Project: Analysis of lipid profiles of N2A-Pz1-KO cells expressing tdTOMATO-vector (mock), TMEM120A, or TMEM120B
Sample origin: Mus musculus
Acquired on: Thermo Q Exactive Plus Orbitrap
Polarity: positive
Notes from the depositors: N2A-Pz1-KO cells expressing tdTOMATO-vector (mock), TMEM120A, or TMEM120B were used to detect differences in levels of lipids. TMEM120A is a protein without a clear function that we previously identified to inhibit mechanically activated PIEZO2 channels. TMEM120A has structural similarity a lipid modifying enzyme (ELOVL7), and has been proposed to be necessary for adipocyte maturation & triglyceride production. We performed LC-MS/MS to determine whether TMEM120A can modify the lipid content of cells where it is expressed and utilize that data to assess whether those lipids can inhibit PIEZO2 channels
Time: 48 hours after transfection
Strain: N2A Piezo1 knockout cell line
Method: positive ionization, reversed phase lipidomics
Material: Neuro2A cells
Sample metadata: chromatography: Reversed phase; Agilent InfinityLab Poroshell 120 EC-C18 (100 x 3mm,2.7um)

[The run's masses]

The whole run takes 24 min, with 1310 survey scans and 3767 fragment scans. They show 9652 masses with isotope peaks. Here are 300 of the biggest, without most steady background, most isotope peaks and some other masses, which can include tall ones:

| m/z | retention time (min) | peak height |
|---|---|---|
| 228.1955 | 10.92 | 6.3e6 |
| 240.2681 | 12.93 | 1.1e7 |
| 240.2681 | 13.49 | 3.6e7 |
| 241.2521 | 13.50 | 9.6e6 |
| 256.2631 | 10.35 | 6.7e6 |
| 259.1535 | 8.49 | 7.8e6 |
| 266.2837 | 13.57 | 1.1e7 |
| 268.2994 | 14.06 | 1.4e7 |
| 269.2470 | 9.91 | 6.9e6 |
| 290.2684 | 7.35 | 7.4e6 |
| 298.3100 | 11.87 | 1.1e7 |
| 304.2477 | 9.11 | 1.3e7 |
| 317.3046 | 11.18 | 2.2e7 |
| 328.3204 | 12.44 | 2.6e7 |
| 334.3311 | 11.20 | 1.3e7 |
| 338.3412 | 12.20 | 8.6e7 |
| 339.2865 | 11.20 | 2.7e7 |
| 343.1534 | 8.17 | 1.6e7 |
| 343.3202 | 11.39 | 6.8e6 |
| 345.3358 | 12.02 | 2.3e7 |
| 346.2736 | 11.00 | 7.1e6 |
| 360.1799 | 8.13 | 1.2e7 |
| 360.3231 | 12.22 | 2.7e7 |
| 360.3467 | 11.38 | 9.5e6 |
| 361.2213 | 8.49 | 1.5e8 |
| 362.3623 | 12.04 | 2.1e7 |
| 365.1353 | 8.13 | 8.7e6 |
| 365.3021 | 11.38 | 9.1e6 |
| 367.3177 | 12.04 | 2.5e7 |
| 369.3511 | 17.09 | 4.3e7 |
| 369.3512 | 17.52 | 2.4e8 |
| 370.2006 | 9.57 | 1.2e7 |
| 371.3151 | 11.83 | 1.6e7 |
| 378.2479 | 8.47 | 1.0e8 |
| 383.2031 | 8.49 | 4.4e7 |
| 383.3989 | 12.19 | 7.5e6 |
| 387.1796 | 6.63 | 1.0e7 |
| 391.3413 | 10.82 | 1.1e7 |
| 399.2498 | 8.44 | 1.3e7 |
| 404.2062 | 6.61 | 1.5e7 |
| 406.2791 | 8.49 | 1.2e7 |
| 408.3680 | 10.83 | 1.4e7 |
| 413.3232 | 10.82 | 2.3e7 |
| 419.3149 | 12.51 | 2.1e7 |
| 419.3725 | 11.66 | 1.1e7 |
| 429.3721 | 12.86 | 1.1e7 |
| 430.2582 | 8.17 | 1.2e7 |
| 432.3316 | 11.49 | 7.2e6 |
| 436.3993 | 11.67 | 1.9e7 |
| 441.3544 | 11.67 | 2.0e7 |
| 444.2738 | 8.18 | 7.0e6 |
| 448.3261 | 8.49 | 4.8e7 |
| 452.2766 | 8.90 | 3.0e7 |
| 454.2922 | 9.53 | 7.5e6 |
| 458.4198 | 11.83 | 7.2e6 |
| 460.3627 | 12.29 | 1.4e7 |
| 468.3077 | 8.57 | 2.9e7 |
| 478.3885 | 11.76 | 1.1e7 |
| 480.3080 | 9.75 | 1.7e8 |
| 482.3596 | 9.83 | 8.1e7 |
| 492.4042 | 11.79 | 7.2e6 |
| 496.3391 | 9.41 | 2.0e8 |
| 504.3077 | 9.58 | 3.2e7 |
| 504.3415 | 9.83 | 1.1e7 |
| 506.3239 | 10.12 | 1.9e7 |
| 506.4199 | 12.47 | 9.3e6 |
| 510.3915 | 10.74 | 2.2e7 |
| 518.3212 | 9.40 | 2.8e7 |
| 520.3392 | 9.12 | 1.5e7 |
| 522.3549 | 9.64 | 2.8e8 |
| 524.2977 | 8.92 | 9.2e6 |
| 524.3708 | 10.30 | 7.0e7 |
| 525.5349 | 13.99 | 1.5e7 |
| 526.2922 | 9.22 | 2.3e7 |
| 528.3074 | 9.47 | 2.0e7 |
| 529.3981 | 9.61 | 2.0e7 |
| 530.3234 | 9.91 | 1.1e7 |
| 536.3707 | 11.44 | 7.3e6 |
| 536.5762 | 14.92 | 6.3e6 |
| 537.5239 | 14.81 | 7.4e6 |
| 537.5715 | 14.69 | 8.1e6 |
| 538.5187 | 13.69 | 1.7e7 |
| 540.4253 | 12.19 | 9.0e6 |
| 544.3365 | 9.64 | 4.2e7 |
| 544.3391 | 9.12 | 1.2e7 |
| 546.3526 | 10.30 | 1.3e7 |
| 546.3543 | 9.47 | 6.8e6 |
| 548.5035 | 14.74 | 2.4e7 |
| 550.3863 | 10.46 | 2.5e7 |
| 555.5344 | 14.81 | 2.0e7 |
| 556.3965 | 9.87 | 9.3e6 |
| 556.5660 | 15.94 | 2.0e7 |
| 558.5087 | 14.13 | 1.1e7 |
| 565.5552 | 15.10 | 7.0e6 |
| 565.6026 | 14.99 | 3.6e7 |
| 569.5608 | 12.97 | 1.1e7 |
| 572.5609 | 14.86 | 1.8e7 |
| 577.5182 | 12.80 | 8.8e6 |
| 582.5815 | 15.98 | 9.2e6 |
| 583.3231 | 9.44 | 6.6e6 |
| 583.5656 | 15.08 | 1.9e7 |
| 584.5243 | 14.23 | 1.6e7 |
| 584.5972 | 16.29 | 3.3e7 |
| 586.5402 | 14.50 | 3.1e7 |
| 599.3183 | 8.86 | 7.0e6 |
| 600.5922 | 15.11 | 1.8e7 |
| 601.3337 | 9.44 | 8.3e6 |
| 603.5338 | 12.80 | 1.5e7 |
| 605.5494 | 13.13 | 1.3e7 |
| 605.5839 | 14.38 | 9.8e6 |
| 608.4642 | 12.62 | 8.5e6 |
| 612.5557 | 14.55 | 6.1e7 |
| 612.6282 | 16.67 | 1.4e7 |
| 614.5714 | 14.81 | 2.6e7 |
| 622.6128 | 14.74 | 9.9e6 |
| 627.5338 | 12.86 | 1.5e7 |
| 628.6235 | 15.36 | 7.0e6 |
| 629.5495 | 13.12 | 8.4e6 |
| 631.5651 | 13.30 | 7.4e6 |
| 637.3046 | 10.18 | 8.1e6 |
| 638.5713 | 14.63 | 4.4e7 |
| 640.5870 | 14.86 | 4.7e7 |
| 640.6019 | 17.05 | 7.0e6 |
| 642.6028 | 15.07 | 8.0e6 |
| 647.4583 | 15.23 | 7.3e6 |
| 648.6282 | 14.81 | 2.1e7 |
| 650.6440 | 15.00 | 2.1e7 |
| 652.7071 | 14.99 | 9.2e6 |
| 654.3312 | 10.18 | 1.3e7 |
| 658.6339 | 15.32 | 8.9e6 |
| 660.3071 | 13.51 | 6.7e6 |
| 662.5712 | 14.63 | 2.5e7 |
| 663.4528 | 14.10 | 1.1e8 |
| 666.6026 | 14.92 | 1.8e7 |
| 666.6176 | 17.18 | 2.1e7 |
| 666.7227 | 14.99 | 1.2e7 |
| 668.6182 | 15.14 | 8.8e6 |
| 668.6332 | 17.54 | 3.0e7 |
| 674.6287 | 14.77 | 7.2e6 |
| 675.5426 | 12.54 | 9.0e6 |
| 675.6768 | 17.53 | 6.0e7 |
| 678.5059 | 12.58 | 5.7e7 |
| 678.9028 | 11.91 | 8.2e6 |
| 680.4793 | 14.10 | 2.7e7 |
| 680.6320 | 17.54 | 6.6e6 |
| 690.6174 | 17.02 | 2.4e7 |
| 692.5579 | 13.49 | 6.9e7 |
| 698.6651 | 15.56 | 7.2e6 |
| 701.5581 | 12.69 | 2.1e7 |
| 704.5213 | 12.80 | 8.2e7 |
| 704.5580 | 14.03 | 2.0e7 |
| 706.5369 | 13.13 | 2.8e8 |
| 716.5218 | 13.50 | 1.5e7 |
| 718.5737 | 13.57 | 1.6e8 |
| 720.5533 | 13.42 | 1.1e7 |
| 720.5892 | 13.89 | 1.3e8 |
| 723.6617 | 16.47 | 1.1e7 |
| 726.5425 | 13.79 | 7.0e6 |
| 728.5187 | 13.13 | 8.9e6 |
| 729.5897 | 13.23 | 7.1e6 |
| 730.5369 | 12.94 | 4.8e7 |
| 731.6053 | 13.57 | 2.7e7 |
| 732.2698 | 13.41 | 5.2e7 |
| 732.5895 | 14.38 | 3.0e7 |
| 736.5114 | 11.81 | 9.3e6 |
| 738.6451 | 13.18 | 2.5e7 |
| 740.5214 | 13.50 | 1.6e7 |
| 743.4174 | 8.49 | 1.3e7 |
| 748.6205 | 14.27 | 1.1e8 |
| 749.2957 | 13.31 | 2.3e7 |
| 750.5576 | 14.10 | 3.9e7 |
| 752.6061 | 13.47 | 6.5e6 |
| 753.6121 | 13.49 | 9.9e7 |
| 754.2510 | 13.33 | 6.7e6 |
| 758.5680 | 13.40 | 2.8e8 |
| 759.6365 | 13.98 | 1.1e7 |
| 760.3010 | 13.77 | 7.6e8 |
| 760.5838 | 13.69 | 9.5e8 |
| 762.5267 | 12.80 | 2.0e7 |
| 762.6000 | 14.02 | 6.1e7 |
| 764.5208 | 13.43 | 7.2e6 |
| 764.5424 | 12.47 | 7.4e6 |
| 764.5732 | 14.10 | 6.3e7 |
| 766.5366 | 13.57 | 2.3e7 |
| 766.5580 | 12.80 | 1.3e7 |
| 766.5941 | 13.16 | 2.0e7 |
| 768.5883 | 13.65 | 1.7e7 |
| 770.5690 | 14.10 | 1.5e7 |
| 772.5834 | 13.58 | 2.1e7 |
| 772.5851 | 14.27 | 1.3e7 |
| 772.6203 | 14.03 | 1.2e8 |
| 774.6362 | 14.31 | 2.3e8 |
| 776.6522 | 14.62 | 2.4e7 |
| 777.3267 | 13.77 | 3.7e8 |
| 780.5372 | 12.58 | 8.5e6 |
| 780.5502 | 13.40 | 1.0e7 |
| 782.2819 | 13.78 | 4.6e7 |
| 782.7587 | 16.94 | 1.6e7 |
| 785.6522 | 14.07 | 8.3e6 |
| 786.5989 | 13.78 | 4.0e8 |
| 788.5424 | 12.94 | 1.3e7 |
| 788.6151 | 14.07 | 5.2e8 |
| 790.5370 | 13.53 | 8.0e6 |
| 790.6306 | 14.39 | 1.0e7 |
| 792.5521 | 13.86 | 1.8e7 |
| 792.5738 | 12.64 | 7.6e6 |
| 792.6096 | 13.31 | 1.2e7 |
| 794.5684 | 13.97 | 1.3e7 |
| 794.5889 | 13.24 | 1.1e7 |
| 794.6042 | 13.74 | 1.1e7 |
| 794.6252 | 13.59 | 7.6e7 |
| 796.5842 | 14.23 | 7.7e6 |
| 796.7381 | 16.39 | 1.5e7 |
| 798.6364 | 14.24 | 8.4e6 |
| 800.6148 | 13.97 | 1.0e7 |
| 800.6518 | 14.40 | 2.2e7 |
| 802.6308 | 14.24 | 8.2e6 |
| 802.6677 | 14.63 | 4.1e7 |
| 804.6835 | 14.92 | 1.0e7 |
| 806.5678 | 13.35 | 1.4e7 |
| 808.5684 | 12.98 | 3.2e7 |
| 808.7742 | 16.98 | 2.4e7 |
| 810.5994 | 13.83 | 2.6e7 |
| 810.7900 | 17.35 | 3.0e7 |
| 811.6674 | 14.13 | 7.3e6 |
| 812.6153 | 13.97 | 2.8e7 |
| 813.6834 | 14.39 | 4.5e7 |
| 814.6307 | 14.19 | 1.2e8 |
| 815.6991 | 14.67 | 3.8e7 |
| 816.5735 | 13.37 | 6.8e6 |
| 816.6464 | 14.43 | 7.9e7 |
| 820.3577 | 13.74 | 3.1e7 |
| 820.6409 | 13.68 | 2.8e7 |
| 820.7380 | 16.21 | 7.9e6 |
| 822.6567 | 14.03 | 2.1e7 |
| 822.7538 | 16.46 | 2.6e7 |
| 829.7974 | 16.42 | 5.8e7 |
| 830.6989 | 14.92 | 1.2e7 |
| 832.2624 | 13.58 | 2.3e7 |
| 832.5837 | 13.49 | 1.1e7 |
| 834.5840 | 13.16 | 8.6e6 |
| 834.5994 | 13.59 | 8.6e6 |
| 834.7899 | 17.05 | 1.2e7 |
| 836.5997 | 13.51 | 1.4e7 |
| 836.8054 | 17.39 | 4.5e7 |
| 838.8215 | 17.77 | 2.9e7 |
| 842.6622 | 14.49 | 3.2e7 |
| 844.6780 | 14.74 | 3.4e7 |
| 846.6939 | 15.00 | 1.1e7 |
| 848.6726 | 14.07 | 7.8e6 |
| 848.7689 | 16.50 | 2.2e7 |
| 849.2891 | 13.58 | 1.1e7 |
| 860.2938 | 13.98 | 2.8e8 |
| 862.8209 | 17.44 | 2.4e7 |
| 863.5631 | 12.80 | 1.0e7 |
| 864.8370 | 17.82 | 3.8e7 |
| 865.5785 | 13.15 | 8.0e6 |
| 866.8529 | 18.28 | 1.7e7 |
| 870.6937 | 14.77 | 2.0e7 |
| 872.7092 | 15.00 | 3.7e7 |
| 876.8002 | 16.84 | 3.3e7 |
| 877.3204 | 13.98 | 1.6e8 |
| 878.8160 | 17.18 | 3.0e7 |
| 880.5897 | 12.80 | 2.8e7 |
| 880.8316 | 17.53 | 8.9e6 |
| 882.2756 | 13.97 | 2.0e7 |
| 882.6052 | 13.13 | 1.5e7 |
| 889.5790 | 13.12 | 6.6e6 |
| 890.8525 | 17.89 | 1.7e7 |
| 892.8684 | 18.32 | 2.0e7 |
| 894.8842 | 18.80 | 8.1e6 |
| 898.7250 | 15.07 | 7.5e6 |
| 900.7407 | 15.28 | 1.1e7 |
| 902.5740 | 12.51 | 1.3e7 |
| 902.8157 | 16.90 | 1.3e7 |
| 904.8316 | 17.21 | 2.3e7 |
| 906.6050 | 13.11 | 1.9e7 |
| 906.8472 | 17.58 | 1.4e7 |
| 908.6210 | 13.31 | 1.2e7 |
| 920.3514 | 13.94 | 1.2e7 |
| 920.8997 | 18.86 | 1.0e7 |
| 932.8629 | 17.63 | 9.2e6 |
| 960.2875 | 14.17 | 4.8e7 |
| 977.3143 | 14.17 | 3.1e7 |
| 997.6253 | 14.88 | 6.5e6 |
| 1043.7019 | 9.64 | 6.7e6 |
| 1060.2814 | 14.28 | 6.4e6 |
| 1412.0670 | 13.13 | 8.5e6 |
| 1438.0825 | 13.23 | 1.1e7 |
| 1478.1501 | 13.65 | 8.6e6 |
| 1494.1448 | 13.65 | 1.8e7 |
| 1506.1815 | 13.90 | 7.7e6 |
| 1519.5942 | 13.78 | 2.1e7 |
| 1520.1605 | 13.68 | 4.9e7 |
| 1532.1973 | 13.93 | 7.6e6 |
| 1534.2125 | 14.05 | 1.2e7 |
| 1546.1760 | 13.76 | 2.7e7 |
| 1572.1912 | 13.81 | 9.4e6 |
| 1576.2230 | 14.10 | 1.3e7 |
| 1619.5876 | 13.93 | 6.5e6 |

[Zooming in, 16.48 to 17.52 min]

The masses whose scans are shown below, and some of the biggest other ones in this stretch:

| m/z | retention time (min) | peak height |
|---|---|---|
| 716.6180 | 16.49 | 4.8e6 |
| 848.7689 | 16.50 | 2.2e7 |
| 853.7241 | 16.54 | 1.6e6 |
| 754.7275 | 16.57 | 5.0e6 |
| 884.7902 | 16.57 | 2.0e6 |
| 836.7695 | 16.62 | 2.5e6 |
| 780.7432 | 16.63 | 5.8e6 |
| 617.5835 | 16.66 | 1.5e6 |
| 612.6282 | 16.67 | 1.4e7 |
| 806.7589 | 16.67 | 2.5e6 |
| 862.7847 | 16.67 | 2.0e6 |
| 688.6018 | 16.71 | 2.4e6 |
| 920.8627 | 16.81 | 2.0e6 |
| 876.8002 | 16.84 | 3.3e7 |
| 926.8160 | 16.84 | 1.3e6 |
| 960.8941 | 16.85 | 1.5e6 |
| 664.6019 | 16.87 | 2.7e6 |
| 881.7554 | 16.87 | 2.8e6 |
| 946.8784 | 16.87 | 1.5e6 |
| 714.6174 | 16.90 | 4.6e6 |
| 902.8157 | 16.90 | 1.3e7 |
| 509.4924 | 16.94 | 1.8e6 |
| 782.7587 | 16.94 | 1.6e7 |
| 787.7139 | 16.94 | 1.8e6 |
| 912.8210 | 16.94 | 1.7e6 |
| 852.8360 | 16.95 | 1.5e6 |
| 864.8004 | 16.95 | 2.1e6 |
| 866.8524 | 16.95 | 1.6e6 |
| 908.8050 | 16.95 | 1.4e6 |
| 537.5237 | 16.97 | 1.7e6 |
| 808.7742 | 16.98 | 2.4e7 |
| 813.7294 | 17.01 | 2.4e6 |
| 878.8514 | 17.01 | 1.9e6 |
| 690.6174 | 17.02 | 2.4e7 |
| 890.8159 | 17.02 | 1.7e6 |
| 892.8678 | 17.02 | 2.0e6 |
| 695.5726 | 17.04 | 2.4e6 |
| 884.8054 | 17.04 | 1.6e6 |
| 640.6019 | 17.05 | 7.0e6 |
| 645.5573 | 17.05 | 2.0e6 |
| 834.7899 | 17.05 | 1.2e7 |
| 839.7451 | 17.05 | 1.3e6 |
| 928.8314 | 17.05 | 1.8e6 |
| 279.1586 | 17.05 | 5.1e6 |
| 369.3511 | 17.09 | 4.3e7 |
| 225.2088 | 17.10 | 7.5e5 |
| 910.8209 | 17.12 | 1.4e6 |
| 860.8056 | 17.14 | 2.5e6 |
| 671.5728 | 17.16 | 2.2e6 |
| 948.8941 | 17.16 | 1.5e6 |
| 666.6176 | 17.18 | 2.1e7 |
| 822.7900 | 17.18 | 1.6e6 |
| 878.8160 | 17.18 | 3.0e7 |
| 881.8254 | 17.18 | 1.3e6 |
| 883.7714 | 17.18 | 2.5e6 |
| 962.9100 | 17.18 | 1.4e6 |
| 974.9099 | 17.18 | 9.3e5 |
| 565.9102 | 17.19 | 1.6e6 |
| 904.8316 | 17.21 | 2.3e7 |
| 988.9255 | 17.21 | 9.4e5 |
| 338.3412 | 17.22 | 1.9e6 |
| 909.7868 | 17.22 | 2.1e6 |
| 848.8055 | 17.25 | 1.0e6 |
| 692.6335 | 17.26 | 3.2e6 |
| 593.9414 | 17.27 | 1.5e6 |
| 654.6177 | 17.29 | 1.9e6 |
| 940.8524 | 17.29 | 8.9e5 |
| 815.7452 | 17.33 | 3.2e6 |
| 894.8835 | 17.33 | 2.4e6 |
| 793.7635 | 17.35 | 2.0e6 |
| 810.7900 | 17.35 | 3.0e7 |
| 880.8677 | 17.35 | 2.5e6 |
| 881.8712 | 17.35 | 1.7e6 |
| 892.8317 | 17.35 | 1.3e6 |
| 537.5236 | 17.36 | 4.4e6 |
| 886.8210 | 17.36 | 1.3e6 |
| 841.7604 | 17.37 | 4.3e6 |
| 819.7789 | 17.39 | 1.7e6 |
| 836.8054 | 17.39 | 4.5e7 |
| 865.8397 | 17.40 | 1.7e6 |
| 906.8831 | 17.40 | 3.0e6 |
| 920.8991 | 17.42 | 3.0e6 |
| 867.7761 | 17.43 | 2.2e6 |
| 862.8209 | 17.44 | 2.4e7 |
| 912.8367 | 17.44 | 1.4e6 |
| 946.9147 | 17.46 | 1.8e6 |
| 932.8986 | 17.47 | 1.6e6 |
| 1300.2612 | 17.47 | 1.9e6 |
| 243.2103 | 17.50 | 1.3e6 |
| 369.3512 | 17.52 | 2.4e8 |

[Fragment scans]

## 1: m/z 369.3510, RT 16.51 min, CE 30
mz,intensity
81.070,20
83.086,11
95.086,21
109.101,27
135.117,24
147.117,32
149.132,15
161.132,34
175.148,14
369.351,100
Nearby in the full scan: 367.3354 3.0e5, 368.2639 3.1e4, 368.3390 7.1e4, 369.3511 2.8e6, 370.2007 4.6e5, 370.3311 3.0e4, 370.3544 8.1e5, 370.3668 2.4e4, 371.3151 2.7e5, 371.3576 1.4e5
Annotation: Tentatively 5-beta-cholestan-3-beta,6-beta-diol, CC(C)CCCC(C)C1CCC2C3CC(O)C4CC(O)CCC4(C)C3CCC12C or a related isomer (C27H48O2, [M+H-2H2O]+).
Peak formulas, by exact mass:
- m/z 81.070 C6H9+
- m/z 83.086 C6H11+
- m/z 95.086 C7H11+
- m/z 109.101 C8H13+
- m/z 135.117 C10H15+
- m/z 147.117 C11H15+
- m/z 149.132 C11H17+
- m/z 161.132 C12H17+
- m/z 175.148 C13H19+ loss of C14H26
- m/z 369.351 C27H45+ precursor

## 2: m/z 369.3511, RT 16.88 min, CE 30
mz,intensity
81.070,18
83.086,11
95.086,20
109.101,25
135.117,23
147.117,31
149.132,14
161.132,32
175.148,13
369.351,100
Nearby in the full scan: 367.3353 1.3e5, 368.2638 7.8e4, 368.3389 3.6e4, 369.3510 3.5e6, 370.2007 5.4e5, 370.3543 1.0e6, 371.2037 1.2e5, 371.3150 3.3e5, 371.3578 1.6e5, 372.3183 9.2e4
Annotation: Ion formula C27H45+; adduct and structure open. Possibly formed in the source.
Peak formulas, by exact mass:
- m/z 81.070 C6H9+
- m/z 83.086 C6H11+
- m/z 95.086 C7H11+
- m/z 109.101 C8H13+
- m/z 135.117 C10H15+
- m/z 147.117 C11H15+
- m/z 149.132 C11H17+
- m/z 161.132 C12H17+
- m/z 175.148 C13H19+ loss of C14H26
- m/z 369.351 C27H45+ precursor

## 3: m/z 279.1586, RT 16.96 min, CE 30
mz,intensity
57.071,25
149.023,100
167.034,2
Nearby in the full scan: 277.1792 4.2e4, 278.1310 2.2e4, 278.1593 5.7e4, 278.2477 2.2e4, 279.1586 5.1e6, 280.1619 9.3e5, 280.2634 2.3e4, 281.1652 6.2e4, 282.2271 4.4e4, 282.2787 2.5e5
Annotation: C16H23O4+; most likely C16H22O4 as [M+H]+. No structure assigned.
Peak formulas, by exact mass:
- m/z 57.071 C4H9+
- m/z 149.023 C8H5O3+ loss of C8H18O

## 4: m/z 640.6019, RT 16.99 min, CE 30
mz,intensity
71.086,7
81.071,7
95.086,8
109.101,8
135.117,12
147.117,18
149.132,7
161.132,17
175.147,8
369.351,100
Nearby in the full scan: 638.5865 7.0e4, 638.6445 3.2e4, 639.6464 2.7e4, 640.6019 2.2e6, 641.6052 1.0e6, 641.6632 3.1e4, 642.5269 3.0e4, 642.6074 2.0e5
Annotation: Fragments are those of a cholesteryl ester. Mass fits CE 16:1, C43H74O2, as [M+NH4]+.
Peak formulas, by exact mass:
- m/z 71.086 C5H11+
- m/z 81.071 C6H9+
- m/z 95.086 C7H11+
- m/z 109.101 C8H13+
- m/z 135.117 C10H15+
- m/z 147.117 C11H15+
- m/z 149.132 C11H17+
- m/z 161.132 C12H17+

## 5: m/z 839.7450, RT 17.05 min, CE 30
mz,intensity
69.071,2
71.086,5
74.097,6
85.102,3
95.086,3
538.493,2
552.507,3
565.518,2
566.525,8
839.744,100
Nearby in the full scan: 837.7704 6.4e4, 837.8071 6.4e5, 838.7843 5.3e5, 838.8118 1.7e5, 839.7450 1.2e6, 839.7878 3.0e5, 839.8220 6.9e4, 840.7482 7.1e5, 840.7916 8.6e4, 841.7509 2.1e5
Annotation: Tentative composition C53H100NaO5+. Another ion of the same compound would help confirm this.

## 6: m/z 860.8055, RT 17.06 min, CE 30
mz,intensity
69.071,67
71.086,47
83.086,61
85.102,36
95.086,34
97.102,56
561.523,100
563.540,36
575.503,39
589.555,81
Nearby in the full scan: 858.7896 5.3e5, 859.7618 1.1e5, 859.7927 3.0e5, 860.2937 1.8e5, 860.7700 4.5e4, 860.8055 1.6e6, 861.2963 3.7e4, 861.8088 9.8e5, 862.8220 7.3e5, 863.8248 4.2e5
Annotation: Ion formula C55H106NO5+; adduct and structure open.
Peak formulas, by exact mass:
- m/z 69.071 C5H9+
- m/z 71.086 C5H11+
- m/z 83.086 C6H11+
- m/z 85.102 C6H13+
- m/z 95.086 C7H11+
- m/z 97.102 C7H13+
- m/z 563.540 C37H71O3+

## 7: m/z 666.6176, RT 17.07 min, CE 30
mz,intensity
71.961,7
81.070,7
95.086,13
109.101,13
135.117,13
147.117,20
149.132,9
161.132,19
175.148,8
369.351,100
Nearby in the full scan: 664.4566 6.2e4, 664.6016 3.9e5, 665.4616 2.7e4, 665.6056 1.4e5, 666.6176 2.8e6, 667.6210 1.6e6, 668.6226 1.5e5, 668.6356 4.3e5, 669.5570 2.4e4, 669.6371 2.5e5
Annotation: CE 18:2, C45H76O2, [M+NH4]+; cholesteryl ester by its class-specific fragments.
Peak formulas, by exact mass:
- m/z 81.070 C6H9+
- m/z 95.086 C7H11+
- m/z 109.101 C8H13+
- m/z 135.117 C10H15+
- m/z 147.117 C11H15+
- m/z 149.132 C11H17+
- m/z 161.132 C12H17+
- m/z 175.148 C13H19+

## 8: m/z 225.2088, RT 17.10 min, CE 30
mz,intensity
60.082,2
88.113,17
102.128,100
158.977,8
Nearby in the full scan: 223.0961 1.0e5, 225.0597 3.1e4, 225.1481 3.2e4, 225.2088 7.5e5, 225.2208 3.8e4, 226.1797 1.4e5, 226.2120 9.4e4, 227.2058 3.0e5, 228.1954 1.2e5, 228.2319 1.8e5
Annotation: By mass alone: 102.128 C6H16N+, 88.113 C5H14N+.

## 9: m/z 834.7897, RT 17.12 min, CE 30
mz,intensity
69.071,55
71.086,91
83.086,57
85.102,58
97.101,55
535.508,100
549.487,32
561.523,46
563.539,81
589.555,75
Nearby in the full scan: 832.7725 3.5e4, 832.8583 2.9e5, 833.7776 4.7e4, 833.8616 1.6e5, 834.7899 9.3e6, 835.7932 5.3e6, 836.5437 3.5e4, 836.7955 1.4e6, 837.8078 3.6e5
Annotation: Ion formula C53H104NO5+; adduct and structure open.
Peak formulas, by exact mass:
- m/z 69.071 C5H9+
- m/z 71.086 C5H11+
- m/z 83.086 C6H11+
- m/z 85.102 C6H13+
- m/z 97.101 C7H13+

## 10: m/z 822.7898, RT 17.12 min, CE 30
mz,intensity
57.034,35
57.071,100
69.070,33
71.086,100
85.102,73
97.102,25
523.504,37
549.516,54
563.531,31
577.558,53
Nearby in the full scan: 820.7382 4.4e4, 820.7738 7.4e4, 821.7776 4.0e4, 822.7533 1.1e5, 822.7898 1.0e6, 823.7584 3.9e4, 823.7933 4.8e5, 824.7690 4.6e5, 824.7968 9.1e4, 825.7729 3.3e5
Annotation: Tentative composition C52H104NO5+.
Peak formulas, by exact mass:
- m/z 57.034 C3H5O+
- m/z 57.071 C4H9+
- m/z 69.070 C5H9+
- m/z 71.086 C5H11+
- m/z 85.102 C6H13+
- m/z 97.102 C7H13+
- m/z 577.558 C38H73O3+

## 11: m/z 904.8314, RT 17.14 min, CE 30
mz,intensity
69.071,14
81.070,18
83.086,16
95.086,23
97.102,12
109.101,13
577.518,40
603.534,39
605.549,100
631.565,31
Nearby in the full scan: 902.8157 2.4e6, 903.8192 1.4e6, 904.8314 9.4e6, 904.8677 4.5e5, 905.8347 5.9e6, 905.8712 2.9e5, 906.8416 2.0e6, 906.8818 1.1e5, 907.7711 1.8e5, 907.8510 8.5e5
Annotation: Lipid: TG 54:2 (C57H106O6, [M+NH4]+).
Peak formulas, by exact mass:
- m/z 69.071 C5H9+
- m/z 81.070 C6H9+
- m/z 83.086 C6H11+
- m/z 95.086 C7H11+
- m/z 97.102 C7H13+
- m/z 109.101 C8H13+

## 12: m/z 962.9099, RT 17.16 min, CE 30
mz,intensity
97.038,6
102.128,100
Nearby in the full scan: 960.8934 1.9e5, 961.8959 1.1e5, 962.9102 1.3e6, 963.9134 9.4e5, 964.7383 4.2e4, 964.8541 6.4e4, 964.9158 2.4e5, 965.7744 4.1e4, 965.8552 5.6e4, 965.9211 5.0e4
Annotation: Tentative composition C61H120NO6+. This scan alone may not settle the call.

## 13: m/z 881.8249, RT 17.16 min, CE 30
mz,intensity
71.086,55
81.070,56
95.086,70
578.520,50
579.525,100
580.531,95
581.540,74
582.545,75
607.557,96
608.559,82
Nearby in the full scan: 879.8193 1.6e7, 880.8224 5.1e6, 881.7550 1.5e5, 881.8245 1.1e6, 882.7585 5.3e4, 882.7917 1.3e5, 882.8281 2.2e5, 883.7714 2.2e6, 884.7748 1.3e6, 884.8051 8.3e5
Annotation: Tentative composition C54H109N2O6+. Another ion of the same compound would help confirm this.
Peak formulas, by exact mass:
- m/z 71.086 C5H11+
- m/z 81.070 C6H9+
- m/z 95.086 C7H11+
- m/z 580.531 C36H70NO4+

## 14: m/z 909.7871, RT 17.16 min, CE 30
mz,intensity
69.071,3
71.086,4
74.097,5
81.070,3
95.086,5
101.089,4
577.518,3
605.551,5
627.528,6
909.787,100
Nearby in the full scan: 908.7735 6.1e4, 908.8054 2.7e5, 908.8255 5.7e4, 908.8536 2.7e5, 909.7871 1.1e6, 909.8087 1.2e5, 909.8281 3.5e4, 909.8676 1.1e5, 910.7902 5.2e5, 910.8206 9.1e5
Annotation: Appears at about the same time as scan 11, and the two masses fit one molecule, C57H106O6, as [M+NH4]+ there and [M+Na]+ here. So this ion is probably C57H106NaO6+.
Peak formulas, by exact mass:
- m/z 69.071 C5H9+
- m/z 71.086 C5H11+
- m/z 81.070 C6H9+
- m/z 95.086 C7H11+
- m/z 577.518 C35H70NaO4+
- m/z 605.551 C39H73O4+
- m/z 909.787 C57H106NaO6+ precursor

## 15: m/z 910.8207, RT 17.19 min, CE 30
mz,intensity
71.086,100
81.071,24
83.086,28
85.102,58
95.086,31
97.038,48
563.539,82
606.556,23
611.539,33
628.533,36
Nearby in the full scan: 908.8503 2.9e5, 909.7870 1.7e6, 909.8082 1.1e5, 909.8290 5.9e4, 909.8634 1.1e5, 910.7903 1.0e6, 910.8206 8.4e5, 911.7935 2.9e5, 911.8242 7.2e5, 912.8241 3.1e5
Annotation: Tentative composition C59H108NO5+. Another ion of the same compound would help confirm this. The spectrum may be mixed.
Peak formulas, by exact mass:
- m/z 71.086 C5H11+
- m/z 81.071 C6H9+
- m/z 83.086 C6H11+
- m/z 85.102 C6H13+
- m/z 95.086 C7H11+
- m/z 628.533 C40H70NO4+

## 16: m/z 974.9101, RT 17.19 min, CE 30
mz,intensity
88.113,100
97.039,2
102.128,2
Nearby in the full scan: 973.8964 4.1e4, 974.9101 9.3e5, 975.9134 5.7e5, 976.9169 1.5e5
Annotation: Tentative composition C62H120NO6+.

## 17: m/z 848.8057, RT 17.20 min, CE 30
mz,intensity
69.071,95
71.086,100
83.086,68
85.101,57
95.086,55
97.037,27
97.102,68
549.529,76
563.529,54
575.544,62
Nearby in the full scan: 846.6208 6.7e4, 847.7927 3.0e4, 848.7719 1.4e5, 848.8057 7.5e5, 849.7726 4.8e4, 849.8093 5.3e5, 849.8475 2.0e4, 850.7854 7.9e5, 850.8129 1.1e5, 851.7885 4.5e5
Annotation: Tentative composition C54H106NO5+.
Peak formulas, by exact mass:
- m/z 69.071 C5H9+
- m/z 71.086 C5H11+
- m/z 83.086 C6H11+
- m/z 85.101 C6H13+
- m/z 95.086 C7H11+
- m/z 97.102 C7H13+

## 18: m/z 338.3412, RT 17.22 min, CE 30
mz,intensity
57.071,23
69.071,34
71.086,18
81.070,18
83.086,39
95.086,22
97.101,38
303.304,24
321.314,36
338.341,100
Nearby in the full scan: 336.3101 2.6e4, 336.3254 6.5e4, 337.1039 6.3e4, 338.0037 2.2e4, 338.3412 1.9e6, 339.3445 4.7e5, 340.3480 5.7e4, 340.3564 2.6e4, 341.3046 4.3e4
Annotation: Likely the lipid FA 22:1 amide (C22H43NO, [M+H]+).
Peak formulas, by exact mass:
- m/z 57.071 C4H9+
- m/z 69.071 C5H9+
- m/z 71.086 C5H11+
- m/z 81.070 C6H9+
- m/z 83.086 C6H11+
- m/z 95.086 C7H11+
- m/z 97.101 C7H13+
- m/z 338.341 C22H44NO+ precursor

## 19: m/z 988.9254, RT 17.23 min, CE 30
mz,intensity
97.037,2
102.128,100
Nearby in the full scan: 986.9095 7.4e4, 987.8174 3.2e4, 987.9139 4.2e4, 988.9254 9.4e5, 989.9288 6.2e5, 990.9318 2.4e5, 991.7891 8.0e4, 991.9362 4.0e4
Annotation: Tentative composition C63H122NO6+.

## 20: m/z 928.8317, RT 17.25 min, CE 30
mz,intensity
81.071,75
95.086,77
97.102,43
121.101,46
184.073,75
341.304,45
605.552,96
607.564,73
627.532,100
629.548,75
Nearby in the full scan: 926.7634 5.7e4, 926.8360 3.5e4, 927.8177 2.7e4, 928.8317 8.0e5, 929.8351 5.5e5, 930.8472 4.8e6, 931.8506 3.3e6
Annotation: [M+NH4]+ of C59H106O6. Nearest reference: TG 56:4; the fit is partial.
Peak formulas, by exact mass:
- m/z 95.086 C7H11+
- m/z 97.102 C7H13+
- m/z 121.101 C9H13+
- m/z 605.552 C39H73O4+

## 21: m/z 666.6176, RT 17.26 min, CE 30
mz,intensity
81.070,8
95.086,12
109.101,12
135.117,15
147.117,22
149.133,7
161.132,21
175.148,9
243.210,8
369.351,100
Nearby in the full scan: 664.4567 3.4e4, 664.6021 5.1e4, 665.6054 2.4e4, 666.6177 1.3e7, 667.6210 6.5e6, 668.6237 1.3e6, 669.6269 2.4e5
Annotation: Fragments are those of a cholesteryl ester. Mass fits CE 18:2, C45H76O2, as [M+NH4]+.
Peak formulas, by exact mass:
- m/z 81.070 C6H9+
- m/z 95.086 C7H11+
- m/z 109.101 C8H13+
- m/z 135.117 C10H15+
- m/z 147.117 C11H15+
- m/z 149.133 C11H17+
- m/z 161.132 C12H17+
- m/z 175.148 C13H19+

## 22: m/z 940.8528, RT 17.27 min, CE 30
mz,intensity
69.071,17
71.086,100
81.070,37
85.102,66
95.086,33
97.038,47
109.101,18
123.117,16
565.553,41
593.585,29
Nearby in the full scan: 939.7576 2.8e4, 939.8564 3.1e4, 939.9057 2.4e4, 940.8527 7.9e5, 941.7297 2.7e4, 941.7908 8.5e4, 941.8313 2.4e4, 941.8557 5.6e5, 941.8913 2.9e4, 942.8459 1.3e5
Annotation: By mass alone: 123.117 C9H15+, 109.101 C8H13+, 95.086 C7H11+, 85.102 C6H13+, 81.070 C6H9+.

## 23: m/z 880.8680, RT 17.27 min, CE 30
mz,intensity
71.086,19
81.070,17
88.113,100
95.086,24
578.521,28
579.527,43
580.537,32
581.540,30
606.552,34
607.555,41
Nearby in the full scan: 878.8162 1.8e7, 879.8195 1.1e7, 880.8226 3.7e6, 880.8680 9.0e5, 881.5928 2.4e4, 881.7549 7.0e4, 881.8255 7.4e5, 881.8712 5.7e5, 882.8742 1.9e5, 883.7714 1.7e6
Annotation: Ion formula C56H114NO5+; adduct and structure open. Likely class: Glycerolipids. This scan alone may not settle the call. The spectrum may be mixed.
Peak formulas, by exact mass:
- m/z 71.086 C5H11+
- m/z 81.070 C6H9+
- m/z 95.086 C7H11+

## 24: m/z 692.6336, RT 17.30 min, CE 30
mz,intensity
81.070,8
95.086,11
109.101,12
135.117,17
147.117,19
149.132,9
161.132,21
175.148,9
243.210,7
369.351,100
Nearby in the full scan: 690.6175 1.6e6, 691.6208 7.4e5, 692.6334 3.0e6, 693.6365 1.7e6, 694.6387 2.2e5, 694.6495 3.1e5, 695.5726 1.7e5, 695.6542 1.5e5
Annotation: Fragments are those of a cholesteryl ester. Mass fits CE 20:3, C47H78O2, as [M+NH4]+.
Peak formulas, by exact mass:
- m/z 81.070 C6H9+
- m/z 95.086 C7H11+
- m/z 109.101 C8H13+
- m/z 135.117 C10H15+
- m/z 147.117 C11H15+
- m/z 149.132 C11H17+
- m/z 161.132 C12H17+
- m/z 175.148 C13H19+
- m/z 243.210 C18H27+

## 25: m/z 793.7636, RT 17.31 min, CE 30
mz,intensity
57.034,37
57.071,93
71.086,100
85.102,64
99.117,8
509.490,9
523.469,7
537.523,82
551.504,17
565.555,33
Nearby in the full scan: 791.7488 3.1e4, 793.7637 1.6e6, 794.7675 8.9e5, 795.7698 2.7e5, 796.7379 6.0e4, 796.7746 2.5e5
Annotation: C51H101O5+; most likely C51H100O5 as [M+H]+. No structure assigned.
Peak formulas, by exact mass:
- m/z 57.034 C3H5O+
- m/z 57.071 C4H9+
- m/z 71.086 C5H11+
- m/z 85.102 C6H13+
- m/z 99.117 C7H15+
- m/z 551.504 C35H67O4+

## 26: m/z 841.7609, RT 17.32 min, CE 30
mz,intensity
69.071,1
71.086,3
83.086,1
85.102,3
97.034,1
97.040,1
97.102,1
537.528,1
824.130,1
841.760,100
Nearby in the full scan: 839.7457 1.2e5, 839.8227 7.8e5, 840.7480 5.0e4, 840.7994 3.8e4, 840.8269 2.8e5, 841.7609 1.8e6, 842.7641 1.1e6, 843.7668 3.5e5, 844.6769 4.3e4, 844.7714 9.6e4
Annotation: C53H102NaO5+; most likely C53H102O5 as [M+Na]+. No structure assigned.
Peak formulas, by exact mass:
- m/z 69.071 C5H9+
- m/z 71.086 C5H11+
- m/z 83.086 C6H11+
- m/z 85.102 C6H13+
- m/z 97.102 C7H13+
- m/z 841.760 C53H102NaO5+ precursor

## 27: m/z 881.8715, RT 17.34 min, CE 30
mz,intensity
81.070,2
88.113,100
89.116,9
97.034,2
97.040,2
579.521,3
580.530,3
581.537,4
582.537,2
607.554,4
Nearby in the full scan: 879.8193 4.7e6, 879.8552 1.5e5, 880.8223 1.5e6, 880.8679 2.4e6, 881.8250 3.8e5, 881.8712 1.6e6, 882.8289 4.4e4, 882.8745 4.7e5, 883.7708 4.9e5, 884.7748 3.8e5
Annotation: Ion formula C56H114NO5+; adduct and structure open. What was isolated is the M+1 isotope of that ion.

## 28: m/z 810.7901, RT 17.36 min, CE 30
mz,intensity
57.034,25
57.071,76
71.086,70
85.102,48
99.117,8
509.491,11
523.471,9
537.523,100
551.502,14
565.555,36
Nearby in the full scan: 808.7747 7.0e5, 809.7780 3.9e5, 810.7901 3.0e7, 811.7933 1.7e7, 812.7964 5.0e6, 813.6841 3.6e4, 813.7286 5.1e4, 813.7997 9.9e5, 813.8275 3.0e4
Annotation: Comes out with scan 25, and the two masses fit one molecule, C51H100O5, as [M+H]+ there and [M+NH4]+ here. The ion is then C51H104NO5+.
Peak formulas, by exact mass:
- m/z 57.034 C3H5O+
- m/z 57.071 C4H9+
- m/z 71.086 C5H11+
- m/z 85.102 C6H13+
- m/z 99.117 C7H15+

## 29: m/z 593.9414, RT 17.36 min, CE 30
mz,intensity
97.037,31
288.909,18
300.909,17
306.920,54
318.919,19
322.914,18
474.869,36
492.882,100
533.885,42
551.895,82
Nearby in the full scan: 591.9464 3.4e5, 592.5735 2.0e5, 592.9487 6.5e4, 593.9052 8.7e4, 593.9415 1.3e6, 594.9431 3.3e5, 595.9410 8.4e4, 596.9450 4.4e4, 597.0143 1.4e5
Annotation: Likely inorganic or metal-containing ion.

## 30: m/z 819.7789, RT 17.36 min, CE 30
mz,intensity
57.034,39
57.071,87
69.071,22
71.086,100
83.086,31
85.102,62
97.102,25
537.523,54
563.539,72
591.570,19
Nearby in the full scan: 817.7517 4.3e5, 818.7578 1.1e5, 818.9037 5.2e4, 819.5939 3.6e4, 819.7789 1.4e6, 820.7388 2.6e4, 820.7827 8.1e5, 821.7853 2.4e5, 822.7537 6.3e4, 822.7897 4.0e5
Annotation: Appears at about the same time as scan 26, and the two masses fit one molecule, C53H102O5, as [M+Na]+ there and [M+H]+ here. So this ion is probably C53H103O5+.
Peak formulas, by exact mass:
- m/z 57.034 C3H5O+
- m/z 57.071 C4H9+
- m/z 69.071 C5H9+
- m/z 71.086 C5H11+
- m/z 83.086 C6H11+
- m/z 85.102 C6H13+
- m/z 97.102 C7H13+

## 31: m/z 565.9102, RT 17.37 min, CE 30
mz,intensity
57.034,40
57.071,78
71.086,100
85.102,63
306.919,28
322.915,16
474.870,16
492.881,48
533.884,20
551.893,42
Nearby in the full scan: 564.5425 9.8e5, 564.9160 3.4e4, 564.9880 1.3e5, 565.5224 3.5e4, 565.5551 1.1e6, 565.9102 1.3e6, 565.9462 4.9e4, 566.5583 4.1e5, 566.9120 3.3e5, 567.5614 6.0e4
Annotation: Likely inorganic or metal-containing ion. This scan alone may not settle the call.

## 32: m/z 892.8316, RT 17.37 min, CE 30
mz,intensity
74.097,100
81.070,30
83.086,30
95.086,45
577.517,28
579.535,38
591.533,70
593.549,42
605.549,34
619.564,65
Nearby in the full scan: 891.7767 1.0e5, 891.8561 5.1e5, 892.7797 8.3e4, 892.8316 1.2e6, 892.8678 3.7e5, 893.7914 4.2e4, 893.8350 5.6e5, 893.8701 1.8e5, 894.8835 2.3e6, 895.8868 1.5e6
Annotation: Ion formula C56H110NO6+; adduct and structure open.
Peak formulas, by exact mass:
- m/z 81.070 C6H9+
- m/z 83.086 C6H11+
- m/z 95.086 C7H11+
- m/z 579.535 C37H71O4+

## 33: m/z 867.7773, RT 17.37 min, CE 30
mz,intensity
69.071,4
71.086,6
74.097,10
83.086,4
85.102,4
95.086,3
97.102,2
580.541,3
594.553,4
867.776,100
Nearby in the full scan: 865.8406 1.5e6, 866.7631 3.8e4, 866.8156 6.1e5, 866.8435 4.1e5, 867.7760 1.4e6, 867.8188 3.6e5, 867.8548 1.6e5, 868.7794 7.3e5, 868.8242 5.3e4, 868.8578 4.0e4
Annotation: Tentative composition C55H104NaO5+.
Peak formulas, by exact mass:
- m/z 69.071 C5H9+
- m/z 71.086 C5H11+
- m/z 83.086 C6H11+
- m/z 85.102 C6H13+
- m/z 95.086 C7H11+
- m/z 97.102 C7H13+
- m/z 867.776 C55H104NaO5+ precursor

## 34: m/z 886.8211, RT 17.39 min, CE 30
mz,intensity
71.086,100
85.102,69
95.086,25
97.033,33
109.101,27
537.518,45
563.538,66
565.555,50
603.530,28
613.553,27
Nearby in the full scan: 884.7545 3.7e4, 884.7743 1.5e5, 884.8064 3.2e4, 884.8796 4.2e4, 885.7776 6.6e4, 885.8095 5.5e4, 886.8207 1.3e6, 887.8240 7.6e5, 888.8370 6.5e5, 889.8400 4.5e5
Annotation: Tentative composition C57H108NO5+.

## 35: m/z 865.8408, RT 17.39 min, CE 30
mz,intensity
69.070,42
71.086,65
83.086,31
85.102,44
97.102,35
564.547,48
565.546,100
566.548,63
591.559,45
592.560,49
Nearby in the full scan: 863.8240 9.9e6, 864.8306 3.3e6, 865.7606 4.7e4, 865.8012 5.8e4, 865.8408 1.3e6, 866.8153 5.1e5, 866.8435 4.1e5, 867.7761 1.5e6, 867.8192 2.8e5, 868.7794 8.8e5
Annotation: By mass alone: 97.102 C7H13+, 85.102 C6H13+, 83.086 C6H11+, 71.086 C5H11+, 69.070 C5H9+.

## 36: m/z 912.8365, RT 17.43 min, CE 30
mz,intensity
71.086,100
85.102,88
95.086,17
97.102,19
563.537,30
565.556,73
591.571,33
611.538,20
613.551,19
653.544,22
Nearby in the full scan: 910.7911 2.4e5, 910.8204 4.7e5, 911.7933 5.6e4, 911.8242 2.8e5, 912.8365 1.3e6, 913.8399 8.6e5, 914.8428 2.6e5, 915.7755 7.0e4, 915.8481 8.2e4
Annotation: Tentative composition C59H110NO5+.
Peak formulas, by exact mass:
- m/z 71.086 C5H11+
- m/z 85.102 C6H13+
- m/z 95.086 C7H11+
- m/z 97.102 C7H13+
- m/z 565.556 C37H73O3+

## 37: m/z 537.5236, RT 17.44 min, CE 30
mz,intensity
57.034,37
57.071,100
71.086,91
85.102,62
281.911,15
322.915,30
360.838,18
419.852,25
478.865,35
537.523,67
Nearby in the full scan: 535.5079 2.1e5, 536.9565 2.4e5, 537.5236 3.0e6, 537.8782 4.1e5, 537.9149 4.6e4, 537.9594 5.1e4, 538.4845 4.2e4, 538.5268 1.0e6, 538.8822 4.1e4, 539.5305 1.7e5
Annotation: By mass alone: 85.102 C6H13+, 71.086 C5H11+.

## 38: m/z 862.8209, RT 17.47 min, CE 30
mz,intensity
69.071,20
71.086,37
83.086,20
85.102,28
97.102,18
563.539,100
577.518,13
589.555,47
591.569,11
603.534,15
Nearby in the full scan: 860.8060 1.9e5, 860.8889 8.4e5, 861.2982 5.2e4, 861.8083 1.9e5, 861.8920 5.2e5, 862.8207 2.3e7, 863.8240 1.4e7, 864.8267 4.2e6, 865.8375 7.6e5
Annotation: Ion formula C55H108NO5+; adduct and structure open.

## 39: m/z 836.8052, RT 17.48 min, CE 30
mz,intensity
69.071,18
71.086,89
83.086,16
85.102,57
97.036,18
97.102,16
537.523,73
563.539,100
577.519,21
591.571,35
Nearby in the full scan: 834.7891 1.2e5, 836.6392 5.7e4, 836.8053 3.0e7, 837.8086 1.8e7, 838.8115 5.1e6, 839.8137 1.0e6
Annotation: Appears at about the same time as scan 26, and together they fit one molecule, C53H102O5, as [M+Na]+ there and [M+NH4]+ here. So this ion is probably C53H106NO5+.

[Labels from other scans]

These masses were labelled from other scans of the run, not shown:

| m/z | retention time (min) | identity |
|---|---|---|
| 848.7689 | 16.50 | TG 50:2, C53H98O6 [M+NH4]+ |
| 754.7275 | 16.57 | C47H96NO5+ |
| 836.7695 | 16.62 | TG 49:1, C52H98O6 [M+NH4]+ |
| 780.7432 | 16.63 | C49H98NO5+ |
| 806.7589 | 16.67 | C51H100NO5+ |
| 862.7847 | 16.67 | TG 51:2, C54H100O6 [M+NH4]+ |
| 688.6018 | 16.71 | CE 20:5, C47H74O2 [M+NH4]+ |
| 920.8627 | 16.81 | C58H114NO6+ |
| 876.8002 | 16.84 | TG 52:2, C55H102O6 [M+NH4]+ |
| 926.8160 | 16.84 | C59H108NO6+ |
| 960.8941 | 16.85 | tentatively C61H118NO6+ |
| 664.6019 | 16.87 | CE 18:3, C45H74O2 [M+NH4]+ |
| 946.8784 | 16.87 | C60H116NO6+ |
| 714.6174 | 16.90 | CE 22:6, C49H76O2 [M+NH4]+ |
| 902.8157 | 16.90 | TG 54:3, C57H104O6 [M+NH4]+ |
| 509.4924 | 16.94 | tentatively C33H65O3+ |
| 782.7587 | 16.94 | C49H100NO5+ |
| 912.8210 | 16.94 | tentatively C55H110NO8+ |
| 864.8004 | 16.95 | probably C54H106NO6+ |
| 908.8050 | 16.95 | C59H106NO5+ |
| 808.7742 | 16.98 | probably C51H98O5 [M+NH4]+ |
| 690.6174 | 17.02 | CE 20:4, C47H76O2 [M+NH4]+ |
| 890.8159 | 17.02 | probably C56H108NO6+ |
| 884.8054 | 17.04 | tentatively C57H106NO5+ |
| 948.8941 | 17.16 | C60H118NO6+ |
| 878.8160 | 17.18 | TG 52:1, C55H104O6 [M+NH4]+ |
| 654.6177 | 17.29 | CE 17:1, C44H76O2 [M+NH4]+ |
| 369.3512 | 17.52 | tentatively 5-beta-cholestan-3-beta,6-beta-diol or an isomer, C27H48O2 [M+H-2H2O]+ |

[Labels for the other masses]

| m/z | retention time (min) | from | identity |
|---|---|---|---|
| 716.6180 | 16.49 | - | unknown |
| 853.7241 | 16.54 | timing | probably [M+Na]+ of the molecule that gives 848.7689 (TG 50:2) |
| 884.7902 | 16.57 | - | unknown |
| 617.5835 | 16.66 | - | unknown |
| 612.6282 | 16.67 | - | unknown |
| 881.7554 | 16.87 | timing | probably [M+Na]+ of the molecule that gives 876.8002 (TG 52:2) |
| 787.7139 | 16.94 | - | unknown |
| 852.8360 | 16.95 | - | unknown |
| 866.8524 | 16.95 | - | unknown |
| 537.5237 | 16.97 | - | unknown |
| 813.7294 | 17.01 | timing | probably [M+Na]+ of the molecule that gives 808.7742 (C51H98O5) |
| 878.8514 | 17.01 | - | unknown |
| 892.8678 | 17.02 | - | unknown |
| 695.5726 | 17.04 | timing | probably [M+Na]+ of the molecule that gives 690.6174 (CE 20:4) |
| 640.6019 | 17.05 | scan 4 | CE 16:1, C43H74O2 [M+NH4]+ |
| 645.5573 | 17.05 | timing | probably [M+Na]+ of the molecule that gives 640.6019 (CE 16:1) |
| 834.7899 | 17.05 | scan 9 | C53H104NO5+ |
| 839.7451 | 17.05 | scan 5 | tentatively C53H100NaO5+ |
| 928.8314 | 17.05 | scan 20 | tentatively TG 56:4 or an isomer, C59H106O6 [M+NH4]+ |
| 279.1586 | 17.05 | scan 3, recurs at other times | probably C16H22O4 [M+H]+ (perhaps background, or a peak's tail) |
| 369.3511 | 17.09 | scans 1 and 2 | tentatively 5-beta-cholestan-3-beta,6-beta-diol or an isomer, C27H48O2 [M+H-2H2O]+ |
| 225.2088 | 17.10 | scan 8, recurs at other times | unknown (perhaps background, or a peak's tail) |
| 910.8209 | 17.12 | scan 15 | tentatively C59H108NO5+ (the spectrum may be mixed) |
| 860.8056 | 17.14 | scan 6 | C55H106NO5+ |
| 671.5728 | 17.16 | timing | probably [M+Na]+ of the molecule that gives 666.6176 (CE 18:2) |
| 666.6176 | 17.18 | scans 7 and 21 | CE 18:2, C45H76O2 [M+NH4]+ |
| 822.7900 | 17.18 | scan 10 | tentatively C52H104NO5+ |
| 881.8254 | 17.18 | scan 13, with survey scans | probably an isotope peak of 878.8160, and not the ion that its scan alone suggests |
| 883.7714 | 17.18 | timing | probably [M+Na]+ of the molecule that gives 878.8160 (TG 52:1) |
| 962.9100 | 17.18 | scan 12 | tentatively C61H120NO6+ |
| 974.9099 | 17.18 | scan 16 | tentatively C62H120NO6+ |
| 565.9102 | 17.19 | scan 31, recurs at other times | probably an inorganic or metal-containing ion (perhaps background, or a peak's tail) |
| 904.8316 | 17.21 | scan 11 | TG 54:2, C57H106O6 [M+NH4]+ |
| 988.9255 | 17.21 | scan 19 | tentatively C63H122NO6+ |
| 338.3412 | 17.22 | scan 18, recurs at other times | likely FA 22:1 amide, C22H43NO [M+H]+, usually a lab contaminant (perhaps background, or a peak's tail) |
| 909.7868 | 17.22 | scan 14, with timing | probably [M+Na]+ of the molecule that gives 904.8316 (TG 54:2) |
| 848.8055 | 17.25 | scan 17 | tentatively C54H106NO5+ |
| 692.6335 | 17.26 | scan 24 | CE 20:3, C47H78O2 [M+NH4]+ |
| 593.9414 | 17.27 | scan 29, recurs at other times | probably an inorganic or metal-containing ion (perhaps background, or a peak's tail) |
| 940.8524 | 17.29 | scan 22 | unknown |
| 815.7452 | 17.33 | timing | probably [M+Na]+ of the molecule that gives 793.7635 (C51H100O5) |
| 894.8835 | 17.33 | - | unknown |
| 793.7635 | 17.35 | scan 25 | probably C51H100O5 [M+H]+ |
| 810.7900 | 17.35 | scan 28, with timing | probably [M+NH4]+ of the molecule that gives 793.7635 (C51H100O5) |
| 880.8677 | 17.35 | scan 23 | probably C56H114NO5+ (the spectrum may be mixed) |
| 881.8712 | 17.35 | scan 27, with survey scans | probably an isotope peak of 880.8677 |
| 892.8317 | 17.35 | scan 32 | C56H110NO6+ |
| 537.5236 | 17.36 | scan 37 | unknown |
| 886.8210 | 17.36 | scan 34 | tentatively C57H108NO5+ |
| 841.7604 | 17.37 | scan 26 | probably C53H102O5 [M+Na]+ |
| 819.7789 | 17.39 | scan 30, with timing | probably [M+H]+ of the molecule that gives 841.7604 (C53H102O5) |
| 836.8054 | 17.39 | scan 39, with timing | probably [M+NH4]+ of the molecule that gives 841.7604 (C53H102O5) |
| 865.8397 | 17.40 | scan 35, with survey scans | probably an isotope peak of 862.8209 |
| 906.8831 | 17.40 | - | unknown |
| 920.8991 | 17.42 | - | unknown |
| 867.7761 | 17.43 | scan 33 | tentatively C55H104NaO5+ |
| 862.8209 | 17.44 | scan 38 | probably C55H108NO5+ |
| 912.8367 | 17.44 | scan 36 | tentatively C59H110NO5+ |
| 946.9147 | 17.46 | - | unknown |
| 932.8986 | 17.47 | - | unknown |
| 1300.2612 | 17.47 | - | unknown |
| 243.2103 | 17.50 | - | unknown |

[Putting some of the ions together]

- At 16.50 min, 2 masses probably come from one molecule, TG 50:2 (C53H98O6): 848.7689 [M+NH4]+ and 853.7241 [M+Na]+.
- At 16.84 min, 2 masses probably come from one molecule, TG 52:2 (C55H102O6): 876.8002 [M+NH4]+ and 881.7554 [M+Na]+.
- At 16.98 min, 2 masses probably come from one molecule, C51H98O5: 808.7742 [M+NH4]+ and 813.7294 [M+Na]+.
- At 17.02 min, 2 masses probably come from one molecule, CE 20:4 (C47H76O2): 690.6174 [M+NH4]+ and 695.5726 [M+Na]+.
- At 17.05 min, 2 masses probably come from one molecule, CE 16:1 (C43H74O2): 640.6019 [M+NH4]+ and 645.5573 [M+Na]+.
- At 17.18 min, 2 masses probably come from one molecule, CE 18:2 (C45H76O2): 666.6176 [M+NH4]+ and 671.5728 [M+Na]+.
- At 17.18 min, 2 masses probably come from one molecule, TG 52:1 (C55H104O6): 878.8160 [M+NH4]+ and 883.7714 [M+Na]+.
- At 17.21 min, 2 masses probably come from one molecule, TG 54:2 (C57H106O6): 904.8316 [M+NH4]+ and 909.7868 [M+Na]+.
- At 17.35 min, 3 masses probably come from one molecule, C51H100O5: 793.7635 [M+H]+, 815.7452 [M+Na]+ and 810.7900 [M+NH4]+.
- At 17.37 min, 3 masses probably come from one molecule, C53H102O5: 841.7604 [M+Na]+, 819.7789 [M+H]+ and 836.8054 [M+NH4]+.